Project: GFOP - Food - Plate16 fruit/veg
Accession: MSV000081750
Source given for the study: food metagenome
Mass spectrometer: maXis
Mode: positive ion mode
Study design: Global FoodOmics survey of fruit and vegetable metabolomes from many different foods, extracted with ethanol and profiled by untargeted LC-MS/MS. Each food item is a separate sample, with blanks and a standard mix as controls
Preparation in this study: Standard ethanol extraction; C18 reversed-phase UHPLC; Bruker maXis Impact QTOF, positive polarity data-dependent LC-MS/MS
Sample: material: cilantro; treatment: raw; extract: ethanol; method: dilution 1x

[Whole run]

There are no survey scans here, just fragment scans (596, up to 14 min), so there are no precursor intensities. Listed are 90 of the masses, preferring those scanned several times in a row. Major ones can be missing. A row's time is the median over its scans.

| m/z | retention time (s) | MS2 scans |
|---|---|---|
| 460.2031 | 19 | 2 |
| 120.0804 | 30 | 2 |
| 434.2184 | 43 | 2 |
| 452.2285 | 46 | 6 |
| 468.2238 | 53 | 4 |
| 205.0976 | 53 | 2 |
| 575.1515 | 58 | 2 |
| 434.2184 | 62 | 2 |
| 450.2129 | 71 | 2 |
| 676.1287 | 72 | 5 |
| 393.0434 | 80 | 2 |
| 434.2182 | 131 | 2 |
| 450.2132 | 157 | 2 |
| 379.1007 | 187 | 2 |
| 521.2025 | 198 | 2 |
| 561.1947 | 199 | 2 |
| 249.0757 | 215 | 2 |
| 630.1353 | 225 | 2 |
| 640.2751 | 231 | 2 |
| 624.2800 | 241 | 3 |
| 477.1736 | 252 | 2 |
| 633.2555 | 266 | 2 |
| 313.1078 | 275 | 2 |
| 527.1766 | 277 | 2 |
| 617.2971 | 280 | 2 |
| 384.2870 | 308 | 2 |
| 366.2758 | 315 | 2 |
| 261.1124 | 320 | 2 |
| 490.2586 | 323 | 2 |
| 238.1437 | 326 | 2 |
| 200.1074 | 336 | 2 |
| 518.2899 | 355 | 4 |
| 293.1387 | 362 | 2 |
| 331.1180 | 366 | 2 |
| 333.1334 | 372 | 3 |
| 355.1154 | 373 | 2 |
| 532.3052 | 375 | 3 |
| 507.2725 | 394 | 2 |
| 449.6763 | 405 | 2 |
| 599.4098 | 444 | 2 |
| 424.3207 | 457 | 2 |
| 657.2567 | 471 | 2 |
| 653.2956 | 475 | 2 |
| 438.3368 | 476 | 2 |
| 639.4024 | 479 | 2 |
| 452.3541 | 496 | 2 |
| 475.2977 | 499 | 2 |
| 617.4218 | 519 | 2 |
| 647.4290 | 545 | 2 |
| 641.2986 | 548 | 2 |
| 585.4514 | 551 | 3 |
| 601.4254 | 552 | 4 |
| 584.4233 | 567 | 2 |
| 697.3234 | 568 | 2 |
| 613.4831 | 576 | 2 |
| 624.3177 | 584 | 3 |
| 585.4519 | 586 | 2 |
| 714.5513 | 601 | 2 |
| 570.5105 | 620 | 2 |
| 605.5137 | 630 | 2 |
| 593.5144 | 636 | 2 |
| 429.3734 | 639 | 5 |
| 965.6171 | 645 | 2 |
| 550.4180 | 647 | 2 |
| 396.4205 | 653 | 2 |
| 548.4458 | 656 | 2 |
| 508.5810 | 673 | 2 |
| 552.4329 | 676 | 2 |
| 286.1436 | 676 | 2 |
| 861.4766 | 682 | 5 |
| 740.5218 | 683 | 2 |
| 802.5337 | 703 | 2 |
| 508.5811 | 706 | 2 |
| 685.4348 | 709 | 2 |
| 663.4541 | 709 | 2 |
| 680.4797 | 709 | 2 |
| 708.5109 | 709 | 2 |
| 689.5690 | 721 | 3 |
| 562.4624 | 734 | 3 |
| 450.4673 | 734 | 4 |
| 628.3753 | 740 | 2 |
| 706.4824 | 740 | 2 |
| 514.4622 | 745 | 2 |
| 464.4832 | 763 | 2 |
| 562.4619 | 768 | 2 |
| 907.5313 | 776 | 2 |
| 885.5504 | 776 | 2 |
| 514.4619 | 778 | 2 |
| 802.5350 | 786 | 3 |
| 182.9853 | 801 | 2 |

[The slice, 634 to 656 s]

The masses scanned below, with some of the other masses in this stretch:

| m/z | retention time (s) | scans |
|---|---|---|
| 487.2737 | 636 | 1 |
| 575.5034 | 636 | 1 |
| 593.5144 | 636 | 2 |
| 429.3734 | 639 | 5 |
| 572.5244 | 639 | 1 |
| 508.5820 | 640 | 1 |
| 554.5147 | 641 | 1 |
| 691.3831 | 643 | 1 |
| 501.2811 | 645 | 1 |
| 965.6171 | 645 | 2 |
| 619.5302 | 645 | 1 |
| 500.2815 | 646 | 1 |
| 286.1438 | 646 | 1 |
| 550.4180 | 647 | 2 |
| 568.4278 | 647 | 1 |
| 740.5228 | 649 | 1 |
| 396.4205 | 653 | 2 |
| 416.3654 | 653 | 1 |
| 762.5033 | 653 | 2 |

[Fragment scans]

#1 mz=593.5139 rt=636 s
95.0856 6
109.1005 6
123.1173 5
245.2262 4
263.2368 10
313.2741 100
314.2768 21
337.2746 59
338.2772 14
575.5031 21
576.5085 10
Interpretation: Ion C37H69O5+, likely [M+H]+ of C37H68O5; structure open. Confidence 1.00. Class: Glycerolipids.
Annotated peaks: 95.0856 C7H11+; 109.1005 C8H13+; 123.1173 C9H15+; 245.2262 C18H29+; 263.2368 C18H31O+; 313.2741 C19H37O3+; 575.5031 C37H67O4+ loss of H2O

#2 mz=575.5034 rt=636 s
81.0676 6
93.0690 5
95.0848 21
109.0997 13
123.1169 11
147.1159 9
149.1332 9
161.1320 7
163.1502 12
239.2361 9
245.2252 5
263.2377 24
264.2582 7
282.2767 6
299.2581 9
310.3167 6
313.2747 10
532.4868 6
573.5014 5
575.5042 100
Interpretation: Elutes with scan 1, and together they fit one molecule, C37H68O5, as [M+H]+ there and [M+H-H2O]+ here. So this ion is probably C37H67O4+.

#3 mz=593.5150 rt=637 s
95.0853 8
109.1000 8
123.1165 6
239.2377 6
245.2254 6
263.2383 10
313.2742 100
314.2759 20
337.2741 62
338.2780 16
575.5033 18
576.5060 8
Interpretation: Ion C37H69O5+, likely [M+H]+ of C37H68O5; structure open. Confidence 1.00. Class: Glycerolipids.
Annotated peaks: 95.0853 C7H11+; 109.1000 C8H13+; 123.1165 C9H15+; 245.2254 C18H29+; 313.2742 C19H37O3+; 337.2741 C21H37O3+; 575.5033 C37H67O4+ loss of H2O

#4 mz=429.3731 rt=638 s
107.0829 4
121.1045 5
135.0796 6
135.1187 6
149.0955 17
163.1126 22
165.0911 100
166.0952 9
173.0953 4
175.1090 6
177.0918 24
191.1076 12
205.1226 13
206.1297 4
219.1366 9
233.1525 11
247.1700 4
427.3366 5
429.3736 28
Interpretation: Ion formula C29H49O2+; adduct and structure open. Confidence 0.98. Class: Prenol lipids.
Chance of each structure for C29H48O2 [M+H]+: Cc1c(C)c2c(c(C)c1O)CCC(C)(C=CCC(C)CCCC(C)CCCC(C)C)O2: 0.26; other: 0.74
Annotated peaks: 135.0796 C9H11O+; 149.0955 C10H13O+; 165.0911 C10H13O2+; 173.0953 C12H13O+; 205.1226 C13H17O2+; 219.1366 C14H19O2+; 233.1525 C15H21O2+ loss of C14H28; 429.3736 C29H49O2+ (precursor)

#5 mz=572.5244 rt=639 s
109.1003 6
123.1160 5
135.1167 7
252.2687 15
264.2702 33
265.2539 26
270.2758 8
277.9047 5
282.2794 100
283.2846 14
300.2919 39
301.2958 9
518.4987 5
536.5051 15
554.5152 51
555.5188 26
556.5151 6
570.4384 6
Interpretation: Ion C34H70NO5+, likely [M+H]+ of C34H69NO5; structure open. Confidence 0.99.
Annotated peaks: 109.1003 C8H13+; 123.1160 C9H15+; 135.1167 C10H15+; 252.2687 C17H34N+; 282.2794 C18H36NO+; 554.5152 C34H68NO4+ loss of H2O

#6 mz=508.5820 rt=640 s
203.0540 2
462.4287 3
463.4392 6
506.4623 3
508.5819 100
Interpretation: Best ion formula, uncertain: C35H74N+.

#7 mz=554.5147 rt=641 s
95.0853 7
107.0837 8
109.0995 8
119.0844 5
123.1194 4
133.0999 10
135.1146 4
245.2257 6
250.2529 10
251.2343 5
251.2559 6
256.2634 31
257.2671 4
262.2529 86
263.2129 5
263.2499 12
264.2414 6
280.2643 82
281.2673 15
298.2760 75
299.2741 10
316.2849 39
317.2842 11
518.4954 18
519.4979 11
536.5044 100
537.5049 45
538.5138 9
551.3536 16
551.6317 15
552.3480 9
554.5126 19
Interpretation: Ion formula C34H68NO4+; adduct and structure open. This ion alone may not settle the call.

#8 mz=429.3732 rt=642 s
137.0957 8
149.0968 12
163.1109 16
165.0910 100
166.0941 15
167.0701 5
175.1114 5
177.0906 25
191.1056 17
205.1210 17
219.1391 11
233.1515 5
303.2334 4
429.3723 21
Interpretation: Ion C29H49O2+, likely [M+H]+ of C29H48O2; structure open. Confidence 0.73. Class: Prenol lipids.
Annotated peaks: 137.0957 C9H13O+; 163.1109 C11H15O+; 165.0910 C10H13O2+; 175.1114 C12H15O+; 177.0906 C11H13O2+; 191.1056 C12H15O2+; 205.1210 C13H17O2+; 429.3723 C29H49O2+ (precursor)

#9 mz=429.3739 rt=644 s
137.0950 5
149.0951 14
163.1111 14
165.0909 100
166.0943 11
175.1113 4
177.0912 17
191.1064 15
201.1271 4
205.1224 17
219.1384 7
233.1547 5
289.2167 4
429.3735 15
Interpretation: Ion formula C29H49O2+; adduct and structure open. Confidence 0.99. Class: Prenol lipids.
Chance of each structure: Cc1c(C)c2c(c(C)c1O)C=CC(C)(CCCC(C)CCCC(C)CCCC(C)C)O2 as [M+H]+: 0.12; Tocopherylquinone, CC1=C(C)C(=O)C(CCC(C)(O)CCCC(C)CCCC(C)CCCC(C)C)=C(C)C1=O as [M+H-H2O]+: 0.09; Cc1c(C)c2c(c(C)c1O)CCC(C)(CCCC(C)CCCC(C)CCCC(C)(C)O)O2 as [M+H-H2O]+: 0.04; 13-hydroxy-alpha-tocopherol, Cc1c(C)c2c(c(C)c1O)CCC(C)(CCCC(C)CCCC(C)CCCC(C)CO)O2 as [M+H-H2O]+: 0.03; other: 0.72
Annotated peaks: 137.0950 C9H13O+; 149.0951 C10H13O+; 163.1111 C11H15O+; 165.0909 C10H13O2+; 175.1113 C12H15O+; 177.0912 C11H13O2+; 191.1064 C12H15O2+; 201.1271 C14H17O+; 205.1224 C13H17O2+; 219.1384 C14H19O2+; 289.2167 C19H29O2+ loss of C10H20; 429.3735 C29H49O2+ (precursor)

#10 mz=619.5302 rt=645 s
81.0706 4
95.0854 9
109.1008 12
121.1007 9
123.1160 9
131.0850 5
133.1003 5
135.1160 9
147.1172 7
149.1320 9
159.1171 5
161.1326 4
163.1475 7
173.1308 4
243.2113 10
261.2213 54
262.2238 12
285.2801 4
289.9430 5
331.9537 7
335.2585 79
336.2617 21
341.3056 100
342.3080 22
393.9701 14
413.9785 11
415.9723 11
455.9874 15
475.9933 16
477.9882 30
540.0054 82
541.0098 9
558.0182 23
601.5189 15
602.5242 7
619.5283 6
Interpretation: Ion C39H71O5+, likely [M+H]+ of C39H70O5; structure open.

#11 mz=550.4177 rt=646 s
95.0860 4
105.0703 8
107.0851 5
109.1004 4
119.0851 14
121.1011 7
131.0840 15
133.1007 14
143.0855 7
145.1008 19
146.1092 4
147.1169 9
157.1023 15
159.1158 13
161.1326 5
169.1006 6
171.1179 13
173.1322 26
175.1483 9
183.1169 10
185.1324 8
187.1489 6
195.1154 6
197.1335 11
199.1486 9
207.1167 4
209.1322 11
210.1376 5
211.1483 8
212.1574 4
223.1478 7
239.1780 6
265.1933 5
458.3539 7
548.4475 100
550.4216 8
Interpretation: By mass alone: 173.1322 C13H17+, 169.1006 C13H13+, 159.1158 C12H15+, 147.1169 C11H15+, 145.1008 C11H13+, 143.0855 C11H11+, 133.1007 C10H13+, 121.1011 C9H13+, 119.0851 C9H11+, 107.0851 C8H11+, 105.0703 C8H9+.

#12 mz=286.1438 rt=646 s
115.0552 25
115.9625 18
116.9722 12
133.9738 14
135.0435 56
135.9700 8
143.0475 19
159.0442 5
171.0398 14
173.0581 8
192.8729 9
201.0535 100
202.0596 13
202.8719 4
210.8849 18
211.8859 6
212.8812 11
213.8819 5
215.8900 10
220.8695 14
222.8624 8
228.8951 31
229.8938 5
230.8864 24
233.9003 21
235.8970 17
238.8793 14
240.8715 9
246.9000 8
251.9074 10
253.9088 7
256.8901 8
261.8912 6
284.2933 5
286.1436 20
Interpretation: Ion formula C17H20NO3+; adduct and structure open. This scan alone may not settle the call. Some main peaks are unassigned, so the spectrum may be mixed.

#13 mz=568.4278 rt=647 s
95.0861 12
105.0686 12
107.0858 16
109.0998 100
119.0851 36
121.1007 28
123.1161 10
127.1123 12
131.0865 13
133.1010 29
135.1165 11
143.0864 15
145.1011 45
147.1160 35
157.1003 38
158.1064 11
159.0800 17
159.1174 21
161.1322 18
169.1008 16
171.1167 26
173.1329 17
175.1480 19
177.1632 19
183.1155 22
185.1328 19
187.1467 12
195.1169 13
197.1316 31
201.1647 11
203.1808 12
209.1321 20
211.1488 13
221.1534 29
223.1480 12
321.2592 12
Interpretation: By mass alone: 171.1167 C13H15+, 169.1008 C13H13+, 161.1322 C12H17+, 157.1003 C12H13+, 147.1160 C11H15+, 145.1011 C11H13+, 135.1165 C10H15+, 133.1010 C10H13+, 123.1161 C9H15+, 121.1007 C9H13+, 119.0851 C9H11+, 107.0858 C8H11+.

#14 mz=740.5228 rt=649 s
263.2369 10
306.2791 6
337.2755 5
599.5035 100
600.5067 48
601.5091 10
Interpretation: Lipid: PE 36:4 (C41H74NO8P, [M+H]+). Sum composition; the individual chains are not resolved.
Annotated peaks: 263.2369 C18H31O+; 306.2791 C20H36NO+; 599.5035 C39H67O4+ loss of C2H8NO4P

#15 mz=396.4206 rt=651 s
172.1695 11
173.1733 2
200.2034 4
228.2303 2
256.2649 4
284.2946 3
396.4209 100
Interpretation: Ion formula C26H54NO+; adduct and structure open. This scan alone may not settle the call. Confidence 0.91.
Chance of each structure for C26H53NO [M+H]+: N-octadecyloctanamide, CCCCCCCCCCCCCCCCCCNC(=O)CCCCCCC: 0.10; CCCCCCCCCCCCCCCCCCNC(=O)C(CCC)CCC (in silico): 0.03; other: 0.87
Annotated peaks: 172.1695 C10H22NO+; 284.2946 C18H38NO+ loss of C8H16; 396.4209 C26H54NO+ (precursor)

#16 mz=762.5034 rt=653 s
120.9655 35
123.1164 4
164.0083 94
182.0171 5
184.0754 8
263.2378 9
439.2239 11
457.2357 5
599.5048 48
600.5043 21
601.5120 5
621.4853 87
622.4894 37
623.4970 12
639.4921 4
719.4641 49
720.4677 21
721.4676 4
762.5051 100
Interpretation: Appears at about the same time as scan 14, and the two masses fit one molecule, C41H74NO8P, as [M+H]+ there and [M+Na]+ here. So this ion is probably C41H74NNaO8P+.
Annotated peaks: 123.1164 C9H15+; 164.0083 C2H8NNaO4P+; 184.0754 C12H10NO+; 439.2239 C23H36O6P+; 457.2357 C23H38O7P+; 599.5048 C39H67O4+ loss of C2H7NNaO4P; 762.5051 C41H74NNaO8P+ (precursor)

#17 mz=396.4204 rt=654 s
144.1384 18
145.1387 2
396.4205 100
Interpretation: Ion formula C26H54NO+; adduct and structure open. Confidence 0.92.
Chance of each structure for C26H53NO [M+H]+: N-octadecyloctanamide, CCCCCCCCCCCCCCCCCCNC(=O)CCCCCCC: 0.13; CCCCCCCCCCCCCCCCCCNC(=O)C(CCC)CCC (in silico): 0.04; other: 0.83
Annotated peaks: 144.1384 C8H18NO+; 396.4205 C26H54NO+ (precursor)

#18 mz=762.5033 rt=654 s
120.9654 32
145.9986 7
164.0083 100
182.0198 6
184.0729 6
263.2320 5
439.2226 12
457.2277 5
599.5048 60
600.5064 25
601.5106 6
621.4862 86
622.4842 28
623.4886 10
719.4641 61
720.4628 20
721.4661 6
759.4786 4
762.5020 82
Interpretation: Appears at about the same time as scan 14, and the two masses fit one molecule, C41H74NO8P, as [M+H]+ there and [M+Na]+ here. The ion is then C41H74NNaO8P+.
Annotated peaks: 164.0083 C2H8NNaO4P+; 599.5048 C39H67O4+ loss of C2H7NNaO4P; 762.5020 C41H74NNaO8P+ (precursor)

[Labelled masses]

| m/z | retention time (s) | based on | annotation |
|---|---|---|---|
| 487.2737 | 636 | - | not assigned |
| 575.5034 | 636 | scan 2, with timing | probably [M+H-H2O]+ of the molecule that gives 593.5144 (C37H68O5) |
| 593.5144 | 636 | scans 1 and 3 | probably C37H68O5 [M+H]+ |
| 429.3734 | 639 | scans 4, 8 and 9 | probably C29H48O2 [M+H]+ |
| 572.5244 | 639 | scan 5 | probably C34H69NO5 [M+H]+ |
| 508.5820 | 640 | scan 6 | tentatively C35H74N+ |
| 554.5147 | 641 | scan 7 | probably C34H68NO4+ |
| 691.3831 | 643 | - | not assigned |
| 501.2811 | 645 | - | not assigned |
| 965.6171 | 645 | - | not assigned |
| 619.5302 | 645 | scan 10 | probably C39H70O5 [M+H]+ |
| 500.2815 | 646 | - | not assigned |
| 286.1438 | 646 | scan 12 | probably C17H20NO3+ (the spectrum may be mixed) |
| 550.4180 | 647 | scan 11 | not assigned |
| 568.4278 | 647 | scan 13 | not assigned |
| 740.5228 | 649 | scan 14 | PE 36:4, C41H74NO8P [M+H]+ |
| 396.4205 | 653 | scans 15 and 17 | probably C26H54NO+ |
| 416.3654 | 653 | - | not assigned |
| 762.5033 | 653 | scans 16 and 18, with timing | probably [M+Na]+ of the molecule that gives 740.5228 (PE 36:4) |

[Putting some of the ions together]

- At 636 s, 2 masses probably come from one molecule, C37H68O5: 593.5144 [M+H]+ and 575.5034 [M+H-H2O]+.
- At 649 s, 2 masses probably come from one molecule, PE 36:4 (C41H74NO8P): 740.5228 [M+H]+ and 762.5033 [M+Na]+.